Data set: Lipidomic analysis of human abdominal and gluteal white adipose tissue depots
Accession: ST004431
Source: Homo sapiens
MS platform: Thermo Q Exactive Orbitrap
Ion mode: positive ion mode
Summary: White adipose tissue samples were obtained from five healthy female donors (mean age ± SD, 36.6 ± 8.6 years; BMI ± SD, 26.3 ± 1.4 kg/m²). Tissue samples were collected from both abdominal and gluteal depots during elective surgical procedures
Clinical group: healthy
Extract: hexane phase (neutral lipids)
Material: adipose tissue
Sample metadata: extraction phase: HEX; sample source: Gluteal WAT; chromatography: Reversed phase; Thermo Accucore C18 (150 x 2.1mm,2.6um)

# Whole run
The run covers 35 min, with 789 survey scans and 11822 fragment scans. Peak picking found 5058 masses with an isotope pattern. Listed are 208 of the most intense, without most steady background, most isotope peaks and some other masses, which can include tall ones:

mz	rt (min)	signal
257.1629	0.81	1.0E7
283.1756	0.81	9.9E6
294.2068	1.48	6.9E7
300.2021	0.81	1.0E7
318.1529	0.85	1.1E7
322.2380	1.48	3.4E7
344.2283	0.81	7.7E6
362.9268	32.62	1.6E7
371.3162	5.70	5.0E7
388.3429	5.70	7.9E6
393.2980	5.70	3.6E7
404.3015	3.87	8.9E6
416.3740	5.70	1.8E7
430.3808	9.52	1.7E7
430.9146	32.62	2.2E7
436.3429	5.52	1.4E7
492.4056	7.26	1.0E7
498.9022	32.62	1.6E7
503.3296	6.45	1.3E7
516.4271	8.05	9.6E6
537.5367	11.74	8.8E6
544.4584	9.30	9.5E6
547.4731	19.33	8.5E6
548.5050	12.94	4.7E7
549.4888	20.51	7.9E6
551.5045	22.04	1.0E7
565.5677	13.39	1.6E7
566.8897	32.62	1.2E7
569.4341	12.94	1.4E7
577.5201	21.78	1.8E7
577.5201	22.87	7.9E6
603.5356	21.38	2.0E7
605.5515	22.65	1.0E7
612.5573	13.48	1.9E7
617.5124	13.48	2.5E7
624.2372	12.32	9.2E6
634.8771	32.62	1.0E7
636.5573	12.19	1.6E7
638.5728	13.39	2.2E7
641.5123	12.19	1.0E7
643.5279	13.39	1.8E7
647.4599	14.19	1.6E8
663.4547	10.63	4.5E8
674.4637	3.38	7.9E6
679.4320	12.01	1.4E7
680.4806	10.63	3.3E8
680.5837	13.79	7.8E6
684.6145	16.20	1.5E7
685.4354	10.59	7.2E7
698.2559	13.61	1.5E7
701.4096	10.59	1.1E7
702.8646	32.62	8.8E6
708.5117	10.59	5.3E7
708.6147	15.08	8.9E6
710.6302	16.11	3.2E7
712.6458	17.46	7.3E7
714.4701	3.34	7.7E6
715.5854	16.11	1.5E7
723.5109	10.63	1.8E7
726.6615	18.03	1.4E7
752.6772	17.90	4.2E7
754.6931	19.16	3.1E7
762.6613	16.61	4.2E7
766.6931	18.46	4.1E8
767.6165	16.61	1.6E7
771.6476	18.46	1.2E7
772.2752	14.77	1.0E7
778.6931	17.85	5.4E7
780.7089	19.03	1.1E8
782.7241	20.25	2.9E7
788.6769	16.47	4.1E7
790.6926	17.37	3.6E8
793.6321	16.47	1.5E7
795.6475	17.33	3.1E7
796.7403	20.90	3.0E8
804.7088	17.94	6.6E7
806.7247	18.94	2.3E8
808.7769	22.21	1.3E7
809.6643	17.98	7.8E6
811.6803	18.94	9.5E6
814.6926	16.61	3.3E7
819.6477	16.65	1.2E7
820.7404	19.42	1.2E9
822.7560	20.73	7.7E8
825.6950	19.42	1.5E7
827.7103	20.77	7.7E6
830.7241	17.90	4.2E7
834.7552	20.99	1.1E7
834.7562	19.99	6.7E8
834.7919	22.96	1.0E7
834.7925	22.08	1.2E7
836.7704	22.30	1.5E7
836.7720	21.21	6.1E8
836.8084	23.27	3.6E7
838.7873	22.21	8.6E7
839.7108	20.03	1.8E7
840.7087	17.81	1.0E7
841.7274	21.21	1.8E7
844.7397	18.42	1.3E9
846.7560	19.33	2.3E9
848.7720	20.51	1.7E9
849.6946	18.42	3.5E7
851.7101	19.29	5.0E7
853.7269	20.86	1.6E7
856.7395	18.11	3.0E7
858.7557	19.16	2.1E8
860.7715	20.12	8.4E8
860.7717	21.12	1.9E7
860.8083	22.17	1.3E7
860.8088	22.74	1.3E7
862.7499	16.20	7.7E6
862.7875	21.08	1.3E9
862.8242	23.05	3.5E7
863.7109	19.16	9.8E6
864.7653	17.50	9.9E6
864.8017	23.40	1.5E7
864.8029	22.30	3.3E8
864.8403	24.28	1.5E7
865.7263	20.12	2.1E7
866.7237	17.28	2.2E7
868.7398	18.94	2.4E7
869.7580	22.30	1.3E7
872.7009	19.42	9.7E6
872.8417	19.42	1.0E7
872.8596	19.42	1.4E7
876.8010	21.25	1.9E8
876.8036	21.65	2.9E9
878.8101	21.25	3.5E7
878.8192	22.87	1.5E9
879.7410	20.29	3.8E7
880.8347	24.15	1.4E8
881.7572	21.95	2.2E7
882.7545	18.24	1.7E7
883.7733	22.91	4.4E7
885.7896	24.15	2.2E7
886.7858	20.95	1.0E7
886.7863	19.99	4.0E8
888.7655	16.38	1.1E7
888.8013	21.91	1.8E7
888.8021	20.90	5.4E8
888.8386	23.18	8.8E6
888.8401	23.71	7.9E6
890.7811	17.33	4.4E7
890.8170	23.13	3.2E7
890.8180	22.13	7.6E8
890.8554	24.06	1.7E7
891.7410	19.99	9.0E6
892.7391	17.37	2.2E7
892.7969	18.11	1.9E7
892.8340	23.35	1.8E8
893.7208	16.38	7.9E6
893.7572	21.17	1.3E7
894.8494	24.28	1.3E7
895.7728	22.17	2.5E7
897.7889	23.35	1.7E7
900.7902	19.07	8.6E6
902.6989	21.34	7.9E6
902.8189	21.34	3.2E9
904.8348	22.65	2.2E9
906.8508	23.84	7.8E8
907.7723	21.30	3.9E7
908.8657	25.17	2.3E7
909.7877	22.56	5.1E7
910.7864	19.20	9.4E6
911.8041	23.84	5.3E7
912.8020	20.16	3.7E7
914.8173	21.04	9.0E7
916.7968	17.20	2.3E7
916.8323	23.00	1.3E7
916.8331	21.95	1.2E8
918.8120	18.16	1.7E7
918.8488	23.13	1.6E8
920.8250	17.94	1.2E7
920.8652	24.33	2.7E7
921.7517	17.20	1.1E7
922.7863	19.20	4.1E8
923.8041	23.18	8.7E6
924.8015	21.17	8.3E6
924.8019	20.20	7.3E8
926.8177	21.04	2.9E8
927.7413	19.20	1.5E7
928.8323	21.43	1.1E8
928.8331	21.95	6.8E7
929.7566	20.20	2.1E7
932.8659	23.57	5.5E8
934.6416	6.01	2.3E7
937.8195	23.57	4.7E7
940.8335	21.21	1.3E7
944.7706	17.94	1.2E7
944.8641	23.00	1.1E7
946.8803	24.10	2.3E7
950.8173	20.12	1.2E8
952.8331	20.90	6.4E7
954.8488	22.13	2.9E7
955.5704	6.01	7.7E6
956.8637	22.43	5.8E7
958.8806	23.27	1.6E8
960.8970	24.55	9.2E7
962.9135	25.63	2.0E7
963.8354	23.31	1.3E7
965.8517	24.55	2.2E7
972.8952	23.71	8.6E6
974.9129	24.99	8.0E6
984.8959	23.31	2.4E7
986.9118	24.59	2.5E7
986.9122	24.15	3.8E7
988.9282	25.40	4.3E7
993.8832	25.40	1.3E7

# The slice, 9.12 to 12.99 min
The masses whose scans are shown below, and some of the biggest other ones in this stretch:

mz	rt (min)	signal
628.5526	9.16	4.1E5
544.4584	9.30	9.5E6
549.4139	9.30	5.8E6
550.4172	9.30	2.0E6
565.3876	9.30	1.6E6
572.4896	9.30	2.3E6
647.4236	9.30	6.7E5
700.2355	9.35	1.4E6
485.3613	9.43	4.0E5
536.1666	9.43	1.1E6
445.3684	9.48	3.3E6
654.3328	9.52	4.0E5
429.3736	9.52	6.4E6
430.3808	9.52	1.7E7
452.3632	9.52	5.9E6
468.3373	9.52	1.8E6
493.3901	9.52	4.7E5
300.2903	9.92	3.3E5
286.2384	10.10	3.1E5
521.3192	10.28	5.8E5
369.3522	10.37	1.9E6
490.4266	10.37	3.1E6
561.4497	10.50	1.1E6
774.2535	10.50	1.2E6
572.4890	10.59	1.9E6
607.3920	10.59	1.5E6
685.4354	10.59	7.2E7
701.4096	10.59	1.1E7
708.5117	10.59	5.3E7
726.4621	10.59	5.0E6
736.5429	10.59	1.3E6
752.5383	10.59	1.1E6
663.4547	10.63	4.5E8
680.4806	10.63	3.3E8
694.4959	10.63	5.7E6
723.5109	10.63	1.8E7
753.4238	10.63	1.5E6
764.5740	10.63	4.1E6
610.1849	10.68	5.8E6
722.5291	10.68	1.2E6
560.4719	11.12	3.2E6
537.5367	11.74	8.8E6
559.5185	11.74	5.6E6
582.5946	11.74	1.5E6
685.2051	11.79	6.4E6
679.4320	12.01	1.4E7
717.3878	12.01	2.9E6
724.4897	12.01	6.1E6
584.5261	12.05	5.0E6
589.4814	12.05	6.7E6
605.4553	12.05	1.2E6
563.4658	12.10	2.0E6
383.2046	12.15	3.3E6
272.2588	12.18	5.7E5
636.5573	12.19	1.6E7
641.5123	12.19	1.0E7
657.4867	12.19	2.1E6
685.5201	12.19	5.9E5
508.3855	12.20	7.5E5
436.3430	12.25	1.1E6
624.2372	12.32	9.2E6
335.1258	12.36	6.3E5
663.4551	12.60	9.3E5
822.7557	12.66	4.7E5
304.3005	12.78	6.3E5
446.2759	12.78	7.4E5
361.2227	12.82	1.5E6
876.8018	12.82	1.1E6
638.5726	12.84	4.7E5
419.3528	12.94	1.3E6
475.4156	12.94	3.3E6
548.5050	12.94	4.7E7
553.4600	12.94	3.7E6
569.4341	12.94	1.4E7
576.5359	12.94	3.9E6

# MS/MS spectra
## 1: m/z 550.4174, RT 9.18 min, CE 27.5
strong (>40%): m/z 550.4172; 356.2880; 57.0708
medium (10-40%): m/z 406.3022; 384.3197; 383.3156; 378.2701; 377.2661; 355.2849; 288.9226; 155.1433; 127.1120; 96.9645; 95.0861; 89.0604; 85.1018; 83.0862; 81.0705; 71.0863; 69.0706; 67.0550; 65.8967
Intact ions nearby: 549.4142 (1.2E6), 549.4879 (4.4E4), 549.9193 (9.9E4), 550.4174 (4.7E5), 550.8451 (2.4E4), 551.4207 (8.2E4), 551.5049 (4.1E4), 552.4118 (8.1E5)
Composition C31H58NaO6+; not identified further. The selected precursor is its M+1 isotope peak. Estimated probability 0.94.

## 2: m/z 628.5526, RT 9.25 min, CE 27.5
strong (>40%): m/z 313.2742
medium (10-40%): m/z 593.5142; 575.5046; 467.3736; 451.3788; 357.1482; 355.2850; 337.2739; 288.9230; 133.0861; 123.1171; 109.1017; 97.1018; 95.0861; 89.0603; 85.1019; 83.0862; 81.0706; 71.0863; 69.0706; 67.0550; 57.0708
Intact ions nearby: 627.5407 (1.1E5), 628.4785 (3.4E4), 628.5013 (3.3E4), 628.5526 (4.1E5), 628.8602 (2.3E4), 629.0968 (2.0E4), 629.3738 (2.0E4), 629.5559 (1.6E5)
Ion formula probably C37H74NO6+.
Annotated peaks:
  57.0708 C4H9+
  67.0550 C5H7+
  69.0706 C5H9+
  71.0863 C5H11+
  81.0706 C6H9+
  83.0862 C6H11+
  85.1019 C6H13+
  95.0861 C7H11+
  97.1018 C7H13+
  109.1017 C8H13+
  313.2742 C19H37O3+
  355.2850 C21H39O4+
  575.5046 C37H67O4+ loss of 2 H2O + NH3

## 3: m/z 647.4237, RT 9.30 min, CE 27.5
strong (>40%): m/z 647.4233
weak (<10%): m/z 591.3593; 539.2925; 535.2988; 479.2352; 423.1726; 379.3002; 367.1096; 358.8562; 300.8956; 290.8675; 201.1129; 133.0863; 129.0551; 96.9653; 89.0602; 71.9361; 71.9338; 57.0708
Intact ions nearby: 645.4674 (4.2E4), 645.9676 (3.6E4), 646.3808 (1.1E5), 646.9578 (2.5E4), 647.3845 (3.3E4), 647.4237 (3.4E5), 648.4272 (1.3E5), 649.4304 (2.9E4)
Fragments with one fitting formula: 133.0863 C6H13O3+, 129.0551 C6H9O3+, 89.0602 C4H9O2+. Formula: undetermined. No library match.

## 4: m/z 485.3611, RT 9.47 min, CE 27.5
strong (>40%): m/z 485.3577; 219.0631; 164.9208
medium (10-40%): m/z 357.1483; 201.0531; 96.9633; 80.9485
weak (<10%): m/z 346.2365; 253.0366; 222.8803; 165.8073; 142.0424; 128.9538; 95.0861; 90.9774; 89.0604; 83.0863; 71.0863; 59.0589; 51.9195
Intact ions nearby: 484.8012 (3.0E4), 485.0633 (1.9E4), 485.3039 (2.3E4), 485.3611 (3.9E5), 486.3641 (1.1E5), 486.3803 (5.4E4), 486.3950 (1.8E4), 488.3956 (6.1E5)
Fragments with one fitting formula: 95.0861 C7H11+, 89.0604 C4H9O2+, 83.0863 C6H11+, 71.0863 C5H11+. Formula: undetermined. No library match.

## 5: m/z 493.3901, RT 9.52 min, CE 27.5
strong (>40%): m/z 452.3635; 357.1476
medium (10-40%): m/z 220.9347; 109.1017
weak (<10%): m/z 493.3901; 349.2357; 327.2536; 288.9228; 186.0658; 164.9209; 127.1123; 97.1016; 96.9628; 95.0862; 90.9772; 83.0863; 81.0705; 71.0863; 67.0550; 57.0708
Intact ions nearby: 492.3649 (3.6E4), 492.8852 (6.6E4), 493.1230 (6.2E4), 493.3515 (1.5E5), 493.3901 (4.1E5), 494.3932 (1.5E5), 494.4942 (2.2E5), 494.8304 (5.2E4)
Fragments with one fitting formula: 127.1123 C8H15O+, 109.1017 C8H13+. Formula: undetermined. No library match.

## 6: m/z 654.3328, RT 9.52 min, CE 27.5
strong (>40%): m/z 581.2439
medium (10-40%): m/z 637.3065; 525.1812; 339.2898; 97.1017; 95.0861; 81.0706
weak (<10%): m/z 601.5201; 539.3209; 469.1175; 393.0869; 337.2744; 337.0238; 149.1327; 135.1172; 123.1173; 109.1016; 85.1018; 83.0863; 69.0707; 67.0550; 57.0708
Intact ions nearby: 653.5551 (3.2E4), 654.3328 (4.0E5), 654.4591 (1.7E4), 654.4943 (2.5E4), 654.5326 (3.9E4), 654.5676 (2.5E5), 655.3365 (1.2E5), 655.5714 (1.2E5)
Ion formula probably C33H54NO8P2+. This spectrum alone may not be enough to confirm it. Estimated probability 0.65.
Annotated peaks:
  57.0708 C4H9+
  67.0550 C5H7+
  69.0707 C5H9+
  81.0706 C6H9+
  83.0863 C6H11+
  95.0861 C7H11+
  97.1017 C7H13+
  109.1016 C8H13+
  337.2744 C21H37O3+
  339.2898 C21H39O3+
  393.0869 C15H23O8P2+
  525.1812 C25H35O8P2+
  581.2439 C29H43O8P2+ loss of C4H11N
  637.3065 C33H51O8P2+ loss of NH3
Possible structures for C33H50O8P2 [M+NH4]+ (probability):
  CC(C)(C)c1ccc(OP2(=O)OCC3(CO2)COP(=O)(Oc2ccc(C(C)(C)C)cc2C(C)(C)C)OC3)c(C(C)(C)C)c1 (34%)
  none of these (66%)

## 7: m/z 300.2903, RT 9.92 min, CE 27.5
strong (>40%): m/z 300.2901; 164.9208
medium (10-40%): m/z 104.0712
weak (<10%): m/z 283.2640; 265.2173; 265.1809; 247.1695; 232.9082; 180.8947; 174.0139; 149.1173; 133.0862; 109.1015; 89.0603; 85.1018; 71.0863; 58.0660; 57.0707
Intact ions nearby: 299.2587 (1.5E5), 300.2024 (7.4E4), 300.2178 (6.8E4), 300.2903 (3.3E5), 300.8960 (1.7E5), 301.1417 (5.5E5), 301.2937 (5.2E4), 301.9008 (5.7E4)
Composition C18H38NO2+; not identified further.

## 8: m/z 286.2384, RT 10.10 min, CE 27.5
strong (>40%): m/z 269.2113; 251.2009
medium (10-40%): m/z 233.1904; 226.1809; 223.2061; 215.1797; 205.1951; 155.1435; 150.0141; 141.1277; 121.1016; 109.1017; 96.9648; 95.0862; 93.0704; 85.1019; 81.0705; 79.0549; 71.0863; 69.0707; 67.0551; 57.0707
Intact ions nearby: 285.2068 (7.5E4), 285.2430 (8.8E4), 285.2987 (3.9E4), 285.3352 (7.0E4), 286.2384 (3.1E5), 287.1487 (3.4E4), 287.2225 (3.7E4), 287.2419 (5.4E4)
Ion formula probably C16H32NO3+. Estimated probability 0.85.
Annotated peaks:
  57.0707 C4H9+
  67.0551 C5H7+
  69.0707 C5H9+
  71.0863 C5H11+
  79.0549 C6H7+
  81.0705 C6H9+
  85.1019 C6H13+
  93.0704 C7H9+
  95.0862 C7H11+
  109.1017 C8H13+
  141.1277 C9H17O+
  155.1435 C10H19O+
  205.1951 C15H25+
  215.1797 C16H23+
  223.2061 C15H27O+ loss of CH5NO2
  226.1809 C13H24NO2+ loss of C3H8O
  233.1904 C16H25O+ loss of 2 H2O + NH3
  251.2009 C16H27O2+ loss of H2O + NH3

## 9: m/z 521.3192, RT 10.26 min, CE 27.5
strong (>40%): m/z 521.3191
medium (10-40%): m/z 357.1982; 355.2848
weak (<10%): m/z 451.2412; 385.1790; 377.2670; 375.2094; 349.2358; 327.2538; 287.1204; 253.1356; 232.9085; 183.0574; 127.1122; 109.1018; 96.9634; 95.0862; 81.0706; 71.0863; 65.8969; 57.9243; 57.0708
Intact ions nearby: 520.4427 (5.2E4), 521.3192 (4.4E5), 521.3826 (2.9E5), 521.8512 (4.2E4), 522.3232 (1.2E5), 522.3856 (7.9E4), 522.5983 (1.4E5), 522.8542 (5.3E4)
Fragments with one fitting formula: 127.1122 C8H15O+, 109.1018 C8H13+, 95.0862 C7H11+, 81.0706 C6H9+, 71.0863 C5H11+. Formula: undetermined. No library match.

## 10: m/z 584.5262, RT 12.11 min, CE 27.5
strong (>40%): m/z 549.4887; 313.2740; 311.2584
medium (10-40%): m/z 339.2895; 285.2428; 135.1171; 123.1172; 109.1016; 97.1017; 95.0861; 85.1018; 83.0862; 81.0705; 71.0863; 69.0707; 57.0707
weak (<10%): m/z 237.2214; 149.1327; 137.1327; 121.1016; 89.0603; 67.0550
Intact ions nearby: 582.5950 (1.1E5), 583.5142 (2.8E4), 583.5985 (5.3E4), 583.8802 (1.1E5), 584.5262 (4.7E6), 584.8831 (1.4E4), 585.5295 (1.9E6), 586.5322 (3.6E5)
Level 3: DG 16:0_16:1 | C35H66O5 | [M+NH4]+.
Annotated peaks:
  57.0707 C4H9+
  67.0550 C5H7+
  69.0707 C5H9+
  71.0863 C5H11+
  81.0705 C6H9+
  83.0862 C6H11+
  85.1018 C6H13+
  95.0861 C7H11+
  97.1017 C7H13+
  109.1016 C8H13+
  285.2428 C17H33O3+
  549.4887 C35H65O4+ loss of H2O + NH3

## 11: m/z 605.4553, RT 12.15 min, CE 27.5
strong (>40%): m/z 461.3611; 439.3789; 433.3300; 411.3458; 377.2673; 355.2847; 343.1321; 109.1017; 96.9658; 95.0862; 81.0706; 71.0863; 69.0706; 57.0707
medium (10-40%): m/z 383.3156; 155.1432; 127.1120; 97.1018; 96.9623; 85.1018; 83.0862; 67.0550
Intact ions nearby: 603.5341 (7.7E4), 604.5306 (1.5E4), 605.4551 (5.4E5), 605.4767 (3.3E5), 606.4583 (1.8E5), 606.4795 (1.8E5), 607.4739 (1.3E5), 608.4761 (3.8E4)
Appears at about the same time as scan 10, and the two masses fit one molecule, C35H66O5, as [M+NH4]+ there and [M+K]+ here. That would make the ion C35H66KO5+.
Annotated peaks:
  57.0707 C4H9+
  67.0550 C5H7+
  69.0706 C5H9+
  71.0863 C5H11+
  81.0706 C6H9+
  83.0862 C6H11+
  85.1018 C6H13+
  95.0862 C7H11+
  97.1018 C7H13+
  109.1017 C8H13+
  127.1120 C8H15O+
  155.1432 C10H19O+
  439.3789 C27H51O4+

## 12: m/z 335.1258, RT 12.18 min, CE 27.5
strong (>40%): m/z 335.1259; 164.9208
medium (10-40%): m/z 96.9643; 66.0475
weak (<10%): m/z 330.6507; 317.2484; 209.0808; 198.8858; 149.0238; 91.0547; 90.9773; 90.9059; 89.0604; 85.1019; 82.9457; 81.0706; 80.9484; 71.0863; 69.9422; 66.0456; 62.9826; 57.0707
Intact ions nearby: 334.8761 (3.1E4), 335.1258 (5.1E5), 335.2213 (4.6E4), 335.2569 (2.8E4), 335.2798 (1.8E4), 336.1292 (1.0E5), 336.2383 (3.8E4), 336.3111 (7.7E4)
Composition C19H20NaO4+; not identified further. Another ion of the same compound would help confirm this.

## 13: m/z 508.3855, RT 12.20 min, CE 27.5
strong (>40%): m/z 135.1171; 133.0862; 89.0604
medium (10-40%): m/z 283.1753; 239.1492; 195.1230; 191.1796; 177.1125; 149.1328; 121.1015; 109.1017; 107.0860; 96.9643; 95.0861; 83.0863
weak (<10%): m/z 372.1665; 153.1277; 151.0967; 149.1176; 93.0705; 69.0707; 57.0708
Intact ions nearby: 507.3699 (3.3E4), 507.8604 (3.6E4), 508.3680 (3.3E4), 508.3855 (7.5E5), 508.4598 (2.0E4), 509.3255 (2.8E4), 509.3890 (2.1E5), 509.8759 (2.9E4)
C26H54NO8+; most likely C26H50O8 as [M+NH4]+. No structure assigned. Estimated probability 0.78.
Annotated peaks:
  57.0708 C4H9+
  69.0707 C5H9+
  83.0863 C6H11+
  89.0604 C4H9O2+
  93.0705 C7H9+
  95.0861 C7H11+
  107.0860 C8H11+
  109.1017 C8H13+
  133.0862 C6H13O3+
  151.0967 C6H15O4+
  153.1277 C10H17O+
  177.1125 C8H17O4+
  191.1796 C14H23+
  195.1230 C8H19O5+
  239.1492 C10H23O6+

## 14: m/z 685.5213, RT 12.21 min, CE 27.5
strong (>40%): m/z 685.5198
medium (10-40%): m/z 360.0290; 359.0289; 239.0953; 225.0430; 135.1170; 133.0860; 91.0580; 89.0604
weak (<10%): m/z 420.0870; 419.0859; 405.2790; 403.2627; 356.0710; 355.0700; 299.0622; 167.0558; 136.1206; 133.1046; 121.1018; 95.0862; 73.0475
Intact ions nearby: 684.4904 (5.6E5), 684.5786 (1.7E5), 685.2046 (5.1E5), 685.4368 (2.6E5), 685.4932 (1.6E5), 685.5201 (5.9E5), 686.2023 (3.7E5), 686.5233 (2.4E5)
Fragments with one fitting formula: 95.0862 C7H11+, 89.0604 C4H9O2+. Often a marker: 89.0604 (polyethylene glycol unit); isomers are possible. Formula: undetermined. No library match. The spectrum may be mixed.

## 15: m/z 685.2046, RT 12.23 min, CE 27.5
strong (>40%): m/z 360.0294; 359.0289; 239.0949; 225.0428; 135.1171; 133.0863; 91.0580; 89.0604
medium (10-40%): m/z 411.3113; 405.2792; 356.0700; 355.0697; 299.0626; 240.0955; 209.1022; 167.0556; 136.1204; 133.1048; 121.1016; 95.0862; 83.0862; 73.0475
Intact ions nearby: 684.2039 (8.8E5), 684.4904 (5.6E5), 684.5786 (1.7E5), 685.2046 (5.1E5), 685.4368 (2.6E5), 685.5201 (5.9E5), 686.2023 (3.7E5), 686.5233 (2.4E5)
Fragments with one fitting formula: 133.0863 C6H13O3+, 95.0862 C7H11+, 89.0604 C4H9O2+, 83.0862 C6H11+. Often a marker: 133.0863 (polyethylene glycol unit), 89.0604 (polyethylene glycol unit); isomers are possible. Formula: undetermined. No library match. The spectrum may be mixed.

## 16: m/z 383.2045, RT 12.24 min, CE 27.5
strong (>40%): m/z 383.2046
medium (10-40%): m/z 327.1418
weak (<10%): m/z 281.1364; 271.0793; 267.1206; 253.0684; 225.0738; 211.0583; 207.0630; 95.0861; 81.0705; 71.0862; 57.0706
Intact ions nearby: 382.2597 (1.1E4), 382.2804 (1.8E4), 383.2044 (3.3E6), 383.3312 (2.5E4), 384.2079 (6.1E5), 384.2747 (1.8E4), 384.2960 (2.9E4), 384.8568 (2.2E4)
Composition C18H32NaO7+; not identified further.

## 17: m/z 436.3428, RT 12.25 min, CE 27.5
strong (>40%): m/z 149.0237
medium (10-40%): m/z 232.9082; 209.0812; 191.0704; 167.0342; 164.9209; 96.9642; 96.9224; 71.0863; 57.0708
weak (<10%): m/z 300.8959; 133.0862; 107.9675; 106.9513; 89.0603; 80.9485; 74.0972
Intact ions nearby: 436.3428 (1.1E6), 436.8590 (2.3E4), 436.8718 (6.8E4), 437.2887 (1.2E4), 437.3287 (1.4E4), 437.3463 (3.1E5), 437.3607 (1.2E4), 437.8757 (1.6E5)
Tentatively Diisononyl phthalate, CC(C)CCCCCCOC(=O)c1ccccc1C(=O)OCCCCCCC(C)C or a related isomer (C26H42O4, [M+NH4]+). Estimated probability 0.67. Class: Benzene and substituted derivatives.
Annotated peaks:
  57.0708 C4H9+
  71.0863 C5H11+
  149.0237 C8H5O3+
  167.0342 C8H7O4+
  191.0704 C11H11O3+
  209.0812 C11H13O4+
Possible structures for C26H42O4 [M+NH4]+ (probability):
  Diisononyl phthalate, CC(C)CCCCCCOC(=O)c1ccccc1C(=O)OCCCCCCC(C)C (27%)
  3-O-pentadecyl 1-O-propyl benzene-1,3-dicarboxylate, CCCCCCCCCCCCCCCOC(=O)c1cccc(C(=O)OCCC)c1 (3%)
  Dinonyl phthalate, CCCCCCCCCOC(=O)c1ccccc1C(=O)OCCCCCCCCC (3%)
  Octyl decyl phthalate, CCCCCCCCCCOC(=O)c1ccccc1C(=O)OCCCCCCCC (3%)
  none of these (64%)

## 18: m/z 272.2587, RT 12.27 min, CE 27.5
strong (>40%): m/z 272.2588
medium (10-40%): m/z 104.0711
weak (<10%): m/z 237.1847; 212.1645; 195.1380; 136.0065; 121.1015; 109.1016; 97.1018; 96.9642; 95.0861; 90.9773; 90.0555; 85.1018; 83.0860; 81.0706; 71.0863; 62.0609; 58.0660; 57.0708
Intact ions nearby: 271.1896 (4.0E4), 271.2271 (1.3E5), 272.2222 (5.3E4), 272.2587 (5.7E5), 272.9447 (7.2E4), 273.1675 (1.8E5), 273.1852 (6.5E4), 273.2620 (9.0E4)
Tentatively 2-(Dodecyldimethylammonio)acetate, CCCCCCCCCCCC[N+](C)(C)CC(=O)[O-] or a related isomer (C16H33NO2, [M+H]+). Estimated probability 0.70.
Annotated peaks:
  57.0708 C4H9+
  58.0660 C3H8N+
  71.0863 C5H11+
  85.1018 C6H13+
  90.0555 C3H8NO2+
  95.0861 C7H11+
  104.0711 C4H10NO2+
  272.2588 C16H34NO2+ (precursor)

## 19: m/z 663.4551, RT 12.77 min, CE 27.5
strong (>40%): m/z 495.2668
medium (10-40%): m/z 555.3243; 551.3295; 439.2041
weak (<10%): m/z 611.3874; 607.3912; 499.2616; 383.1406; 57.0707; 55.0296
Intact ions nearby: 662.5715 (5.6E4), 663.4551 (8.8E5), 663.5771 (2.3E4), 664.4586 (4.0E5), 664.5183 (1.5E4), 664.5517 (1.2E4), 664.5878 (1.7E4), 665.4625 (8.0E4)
C42H63O4P, seen as [M+H]+. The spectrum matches Tris(2,4-di-tert-butylphenyl)phosphate, CC(C)(C)c1ccc(OP(=O)(Oc2ccc(C(C)(C)C)cc2C(C)(C)C)Oc2ccc(C(C)(C)C)cc2C(C)(C)C)c(C(C)(C)C)c1 (MSI level 2).
Annotated peaks:
  439.2041 C26H32O4P+
  495.2668 C30H40O4P+
  551.3295 C34H48O4P+

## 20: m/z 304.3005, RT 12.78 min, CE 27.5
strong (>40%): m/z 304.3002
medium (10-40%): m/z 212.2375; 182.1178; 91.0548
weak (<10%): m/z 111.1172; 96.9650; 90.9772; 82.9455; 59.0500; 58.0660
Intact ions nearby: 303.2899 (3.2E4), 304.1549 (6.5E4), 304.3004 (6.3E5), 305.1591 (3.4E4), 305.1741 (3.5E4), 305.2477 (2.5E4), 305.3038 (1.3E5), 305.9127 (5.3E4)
Benzododecinium, CCCCCCCCCCCC[N+](C)(C)Cc1ccccc1 or a close isomer (C21H38N, [M]+). Estimated probability 0.99. Class: Benzene and substituted derivatives.
Annotated peaks:
  58.0660 C3H8N+
  91.0548 C7H7+
  111.1172 C8H15+
  212.2375 C14H30N+ loss of C7H8
  304.3002 C21H38N+ (precursor)

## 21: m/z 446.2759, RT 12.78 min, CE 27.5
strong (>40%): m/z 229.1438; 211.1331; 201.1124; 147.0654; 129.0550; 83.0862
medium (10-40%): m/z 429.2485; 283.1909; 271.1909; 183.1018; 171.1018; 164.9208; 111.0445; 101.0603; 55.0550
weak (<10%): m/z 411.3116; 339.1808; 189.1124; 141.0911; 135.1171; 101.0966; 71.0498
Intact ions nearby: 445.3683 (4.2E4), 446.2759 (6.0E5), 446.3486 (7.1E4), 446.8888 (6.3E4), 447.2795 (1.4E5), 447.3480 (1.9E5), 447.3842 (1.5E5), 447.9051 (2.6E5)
C22H40NO8+; most likely C22H36O8 as [M+NH4]+. No structure assigned. Estimated probability 0.91.
Annotated peaks:
  55.0550 C4H7+
  71.0498 C4H7O+
  83.0862 C6H11+
  101.0603 C5H9O2+
  101.0966 C6H13O+
  111.0445 C6H7O2+
  129.0550 C6H9O3+
  141.0911 C8H13O2+
  147.0654 C6H11O4+
  171.1018 C9H15O3+
  183.1018 C10H15O3+
  189.1124 C9H17O4+
  201.1124 C10H17O4+
  211.1331 C12H19O3+
  229.1438 C12H21O4+
  271.1909 C15H27O4+
  283.1909 C16H27O4+
Possible structures for C22H36O8 [M+NH4]+ (probability):
  O=C1CCCCC(=O)OCCCCOC(=O)CCCCC(=O)OCCCCCCO1 (in silico) (9%)
  CC1(C)COC(=O)CCCCC(=O)OCC(C)(C)COC(=O)CCCCC(=O)OC1 (4%)
  O=C1CCCCCCC(=O)OCCCCOC(=O)CCCCC(=O)OCCCCO1 (in silico) (3%)
  none of these (84%)

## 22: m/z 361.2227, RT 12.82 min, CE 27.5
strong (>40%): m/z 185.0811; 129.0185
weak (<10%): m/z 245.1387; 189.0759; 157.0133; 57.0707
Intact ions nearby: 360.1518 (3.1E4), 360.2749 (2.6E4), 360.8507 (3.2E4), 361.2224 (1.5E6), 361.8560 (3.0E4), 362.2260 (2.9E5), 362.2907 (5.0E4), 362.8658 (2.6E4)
Neutral formula C18H32O7 ([M+H]+); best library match Tributyl citrate, SMILES C(CCC)OC(=O)CC(O)(CC(=O)OCCCC)C(=O)OCCCC. Isomers are not excluded.
Annotated peaks:
  57.0707 C4H9+ (piece *CCCC)
  129.0185 C5H5O4+
  157.0133 C6H5O5+
  185.0811 C9H13O4+

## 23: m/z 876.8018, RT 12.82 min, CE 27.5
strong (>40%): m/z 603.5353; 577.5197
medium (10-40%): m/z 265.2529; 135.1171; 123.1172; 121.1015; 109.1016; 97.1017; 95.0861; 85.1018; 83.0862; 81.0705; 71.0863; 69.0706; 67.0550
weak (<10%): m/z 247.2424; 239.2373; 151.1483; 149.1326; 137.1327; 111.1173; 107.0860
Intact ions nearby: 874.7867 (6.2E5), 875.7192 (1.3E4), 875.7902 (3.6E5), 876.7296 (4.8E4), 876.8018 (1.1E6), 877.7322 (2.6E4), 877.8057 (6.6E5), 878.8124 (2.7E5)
triacylglycerol; TG 52:2; C55H102O6; [M+NH4]+.
Annotated peaks:
  67.0550 C5H7+
  69.0706 C5H9+
  71.0863 C5H11+
  81.0705 C6H9+
  83.0862 C6H11+
  85.1018 C6H13+
  95.0861 C7H11+
  97.1017 C7H13+
  107.0860 C8H11+
  109.1016 C8H13+
  111.1173 C8H15+
  151.1483 C11H19+
  239.2373 C16H31O+
  247.2424 C18H31+
  265.2529 C18H33O+

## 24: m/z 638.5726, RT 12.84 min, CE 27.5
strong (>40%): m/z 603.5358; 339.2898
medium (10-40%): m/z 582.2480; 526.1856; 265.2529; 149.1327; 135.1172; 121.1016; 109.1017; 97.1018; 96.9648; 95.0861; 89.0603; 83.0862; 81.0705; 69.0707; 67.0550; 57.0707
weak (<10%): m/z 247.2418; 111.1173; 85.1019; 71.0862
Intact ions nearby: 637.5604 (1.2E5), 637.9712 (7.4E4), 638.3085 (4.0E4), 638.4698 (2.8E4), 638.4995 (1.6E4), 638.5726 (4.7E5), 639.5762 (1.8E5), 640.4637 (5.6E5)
Level 3: DG 18:1_18:1 | C39H72O5 | [M+NH4]+. Double-bond positions are not determined.
Annotated peaks:
  57.0707 C4H9+
  67.0550 C5H7+
  69.0707 C5H9+
  71.0862 C5H11+
  81.0705 C6H9+
  83.0862 C6H11+
  85.1019 C6H13+
  95.0861 C7H11+
  97.1018 C7H13+
  109.1017 C8H13+
  111.1173 C8H15+
  265.2529 C18H33O+
  339.2898 C21H39O3+
  603.5358 C39H71O4+ loss of H2O + NH3

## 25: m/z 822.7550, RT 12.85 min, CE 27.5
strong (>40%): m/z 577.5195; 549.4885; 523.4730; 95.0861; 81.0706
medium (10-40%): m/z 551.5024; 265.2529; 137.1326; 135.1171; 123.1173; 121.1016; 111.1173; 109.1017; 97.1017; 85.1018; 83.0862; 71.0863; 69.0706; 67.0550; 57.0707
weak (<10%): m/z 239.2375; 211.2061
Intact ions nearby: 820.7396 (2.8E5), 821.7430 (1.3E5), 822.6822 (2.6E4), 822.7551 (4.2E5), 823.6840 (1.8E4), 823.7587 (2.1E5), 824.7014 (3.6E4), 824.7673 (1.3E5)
[M+NH4]+ of TG 48:1, C51H96O6 (rule-based lipid annotation). Sum composition; the individual chains are not resolved.
Annotated peaks:
  57.0707 C4H9+
  67.0550 C5H7+
  69.0706 C5H9+
  71.0863 C5H11+
  81.0706 C6H9+
  83.0862 C6H11+
  85.1018 C6H13+
  95.0861 C7H11+
  97.1017 C7H13+
  109.1017 C8H13+
  111.1173 C8H15+
  211.2061 C14H27O+
  239.2375 C16H31O+
  265.2529 C18H33O+
  523.4730 C33H63O4+
  549.4885 C35H65O4+

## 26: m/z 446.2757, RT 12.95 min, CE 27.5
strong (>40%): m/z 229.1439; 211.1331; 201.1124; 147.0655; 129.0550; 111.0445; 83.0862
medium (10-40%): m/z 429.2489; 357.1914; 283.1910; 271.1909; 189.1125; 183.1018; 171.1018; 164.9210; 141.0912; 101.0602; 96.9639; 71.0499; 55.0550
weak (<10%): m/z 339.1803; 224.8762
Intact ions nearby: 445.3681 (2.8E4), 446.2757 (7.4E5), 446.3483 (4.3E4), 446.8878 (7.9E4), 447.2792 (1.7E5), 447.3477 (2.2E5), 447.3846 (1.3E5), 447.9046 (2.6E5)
C22H40NO8+; most likely C22H36O8 as [M+NH4]+. No structure assigned. Estimated probability 0.92.
Annotated peaks:
  55.0550 C4H7+
  71.0499 C4H7O+
  83.0862 C6H11+
  101.0602 C5H9O2+
  111.0445 C6H7O2+
  129.0550 C6H9O3+
  141.0912 C8H13O2+
  147.0655 C6H11O4+
  171.1018 C9H15O3+
  183.1018 C10H15O3+
  189.1125 C9H17O4+
  201.1124 C10H17O4+
  211.1331 C12H19O3+
  229.1439 C12H21O4+
  271.1909 C15H27O4+
  283.1910 C16H27O4+
  357.1914 C18H29O7+ loss of C4H11NO
  429.2489 C22H37O8+ loss of NH3
Possible structures for C22H36O8 [M+NH4]+ (probability):
  O=C1CCCCC(=O)OCCCCOC(=O)CCCCC(=O)OCCCCCCO1 (in silico) (9%)
  CC1(C)COC(=O)CCCCC(=O)OCC(C)(C)COC(=O)CCCCC(=O)OC1 (4%)
  O=C1CCCCCCC(=O)OCCCCOC(=O)CCCCC(=O)OCCCCO1 (in silico) (3%)
  none of these (84%)

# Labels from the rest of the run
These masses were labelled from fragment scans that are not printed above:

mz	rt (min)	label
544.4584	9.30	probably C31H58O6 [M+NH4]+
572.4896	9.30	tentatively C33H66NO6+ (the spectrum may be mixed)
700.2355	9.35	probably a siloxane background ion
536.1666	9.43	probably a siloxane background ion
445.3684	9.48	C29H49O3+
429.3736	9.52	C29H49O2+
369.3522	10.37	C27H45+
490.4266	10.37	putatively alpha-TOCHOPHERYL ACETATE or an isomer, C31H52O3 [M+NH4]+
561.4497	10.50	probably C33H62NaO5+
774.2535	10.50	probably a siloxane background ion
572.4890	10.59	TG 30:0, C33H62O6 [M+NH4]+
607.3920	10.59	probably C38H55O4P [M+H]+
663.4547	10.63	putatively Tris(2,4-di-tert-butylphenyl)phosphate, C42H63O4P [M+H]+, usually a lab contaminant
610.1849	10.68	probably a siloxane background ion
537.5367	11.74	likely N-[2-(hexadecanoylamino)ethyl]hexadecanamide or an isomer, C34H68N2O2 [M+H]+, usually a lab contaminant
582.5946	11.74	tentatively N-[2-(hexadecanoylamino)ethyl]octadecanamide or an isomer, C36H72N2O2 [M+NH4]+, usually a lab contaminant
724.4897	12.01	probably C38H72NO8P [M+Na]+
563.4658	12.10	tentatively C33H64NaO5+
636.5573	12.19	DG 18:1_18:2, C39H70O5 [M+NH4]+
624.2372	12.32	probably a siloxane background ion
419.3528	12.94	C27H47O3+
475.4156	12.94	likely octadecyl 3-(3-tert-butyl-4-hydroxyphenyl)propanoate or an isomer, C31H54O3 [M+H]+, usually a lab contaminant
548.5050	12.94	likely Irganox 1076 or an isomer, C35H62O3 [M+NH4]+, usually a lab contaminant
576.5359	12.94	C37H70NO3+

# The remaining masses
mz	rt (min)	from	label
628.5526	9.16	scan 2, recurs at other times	tentatively C37H74NO6+ (perhaps background, or a peak's tail)
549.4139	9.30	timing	probably [M+Na]+ of the molecule that gives 544.4584 (C31H58O6)
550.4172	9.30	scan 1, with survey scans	probably an isotope peak of 549.4139
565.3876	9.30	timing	probably [M+K]+ of the molecule that gives 544.4584 (C31H58O6)
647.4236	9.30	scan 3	no label
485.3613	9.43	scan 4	no label
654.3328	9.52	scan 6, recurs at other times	tentatively C33H54NO8P2+ (perhaps background, or a peak's tail)
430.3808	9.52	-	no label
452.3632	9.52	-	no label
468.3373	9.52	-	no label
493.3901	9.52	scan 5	no label
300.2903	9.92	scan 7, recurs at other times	probably C18H38NO2+ (perhaps background, or a peak's tail)
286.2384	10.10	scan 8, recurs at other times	tentatively C16H32NO3+ (perhaps background, or a peak's tail)
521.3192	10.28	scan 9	no label
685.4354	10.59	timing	probably [M+Na]+ of the molecule that gives 663.4547 (putatively Tris(2,4-di-tert-butylphenyl)phosphate), usually a lab contaminant
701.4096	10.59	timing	probably [M+K]+ of the molecule that gives 663.4547 (putatively Tris(2,4-di-tert-butylphenyl)phosphate), usually a lab contaminant
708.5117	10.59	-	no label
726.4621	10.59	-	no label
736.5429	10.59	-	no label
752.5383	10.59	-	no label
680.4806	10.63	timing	probably [M+NH4]+ of the molecule that gives 663.4547 (putatively Tris(2,4-di-tert-butylphenyl)phosphate), usually a lab contaminant
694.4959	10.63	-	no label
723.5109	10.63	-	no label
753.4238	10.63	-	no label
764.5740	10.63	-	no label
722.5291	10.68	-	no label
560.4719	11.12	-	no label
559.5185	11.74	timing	probably [M+Na]+ of the molecule that gives 537.5367 (likely N-[2-(hexadecanoylamino)ethyl]hexadecanamide or an isomer), usually a lab contaminant
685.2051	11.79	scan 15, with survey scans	probably an isotope peak of 684.2043
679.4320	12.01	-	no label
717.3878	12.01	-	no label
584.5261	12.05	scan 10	DG 16:0_16:1, C35H66O5 [M+NH4]+
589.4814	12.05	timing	probably [M+Na]+ of the molecule that gives 584.5261 (DG 16:0_16:1)
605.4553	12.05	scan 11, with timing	probably [M+K]+ of the molecule that gives 584.5261 (DG 16:0_16:1)
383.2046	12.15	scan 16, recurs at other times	probably C18H32NaO7+ (perhaps background, or a peak's tail)
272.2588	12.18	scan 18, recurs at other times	tentatively 2-(Dodecyldimethylammonio)acetate or an isomer, C16H33NO2 [M+H]+, usually a lab contaminant (perhaps background, or a peak's tail)
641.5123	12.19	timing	probably [M+Na]+ of the molecule that gives 636.5573 (DG 18:1_18:2)
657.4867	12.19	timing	probably [M+K]+ of the molecule that gives 636.5573 (DG 18:1_18:2)
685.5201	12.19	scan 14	no label
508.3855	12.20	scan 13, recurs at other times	probably C26H50O8 [M+NH4]+ (perhaps background, or a peak's tail)
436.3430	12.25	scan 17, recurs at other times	tentatively Diisononyl phthalate or an isomer, C26H42O4 [M+NH4]+, usually a lab contaminant (perhaps background, or a peak's tail)
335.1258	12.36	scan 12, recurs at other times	probably C19H20NaO4+ (perhaps background, or a peak's tail)
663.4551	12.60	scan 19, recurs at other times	putatively Tris(2,4-di-tert-butylphenyl)phosphate, C42H63O4P [M+H]+, usually a lab contaminant (perhaps background, or a peak's tail)
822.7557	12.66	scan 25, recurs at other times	TG 48:1, C51H96O6 [M+NH4]+ (perhaps background, or a peak's tail)
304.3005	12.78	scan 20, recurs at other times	Benzododecinium or an isomer, C21H38N [M]+, usually a lab contaminant (perhaps background, or a peak's tail)
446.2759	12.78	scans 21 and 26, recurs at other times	probably C22H36O8 [M+NH4]+ (perhaps background, or a peak's tail)
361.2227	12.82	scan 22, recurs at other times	putatively Tributyl citrate, C18H32O7 [M+H]+, usually a lab contaminant (perhaps background, or a peak's tail)
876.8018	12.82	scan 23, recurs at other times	TG 52:2, C55H102O6 [M+NH4]+ (perhaps background, or a peak's tail)
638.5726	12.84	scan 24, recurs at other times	DG 18:1_18:1, C39H72O5 [M+NH4]+ (perhaps background, or a peak's tail)
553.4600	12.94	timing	probably [M+Na]+ of the molecule that gives 548.5050 (likely Irganox 1076 or an isomer), usually a lab contaminant
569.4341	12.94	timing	probably [M+K]+ of the molecule that gives 548.5050 (likely Irganox 1076 or an isomer), usually a lab contaminant

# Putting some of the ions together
- At 9.30 min, 3 masses probably come from one molecule, C31H58O6: 544.4584 [M+NH4]+, 549.4139 [M+Na]+ and 565.3876 [M+K]+.
- At 10.63 min, 4 masses probably come from one molecule, putatively Tris(2,4-di-tert-butylphenyl)phosphate (C42H63O4P), usually a lab contaminant: 663.4547 [M+H]+, 685.4354 [M+Na]+, 680.4806 [M+NH4]+ and 701.4096 [M+K]+.
- At 11.74 min, 2 masses probably come from one molecule, likely N-[2-(hexadecanoylamino)ethyl]hexadecanamide or an isomer (C34H68N2O2), usually a lab contaminant: 537.5367 [M+H]+ and 559.5185 [M+Na]+.
- At 12.05 min, 3 masses probably come from one molecule, DG 16:0_16:1 (C35H66O5): 584.5261 [M+NH4]+, 589.4814 [M+Na]+ and 605.4553 [M+K]+.
- At 12.19 min, 3 masses probably come from one molecule, DG 18:1_18:2 (C39H70O5): 636.5573 [M+NH4]+, 641.5123 [M+Na]+ and 657.4867 [M+K]+.
- At 12.94 min, 3 masses probably come from one molecule, likely Irganox 1076 or an isomer (C35H62O3), usually a lab contaminant: 548.5050 [M+NH4]+, 553.4600 [M+Na]+ and 569.4341 [M+K]+.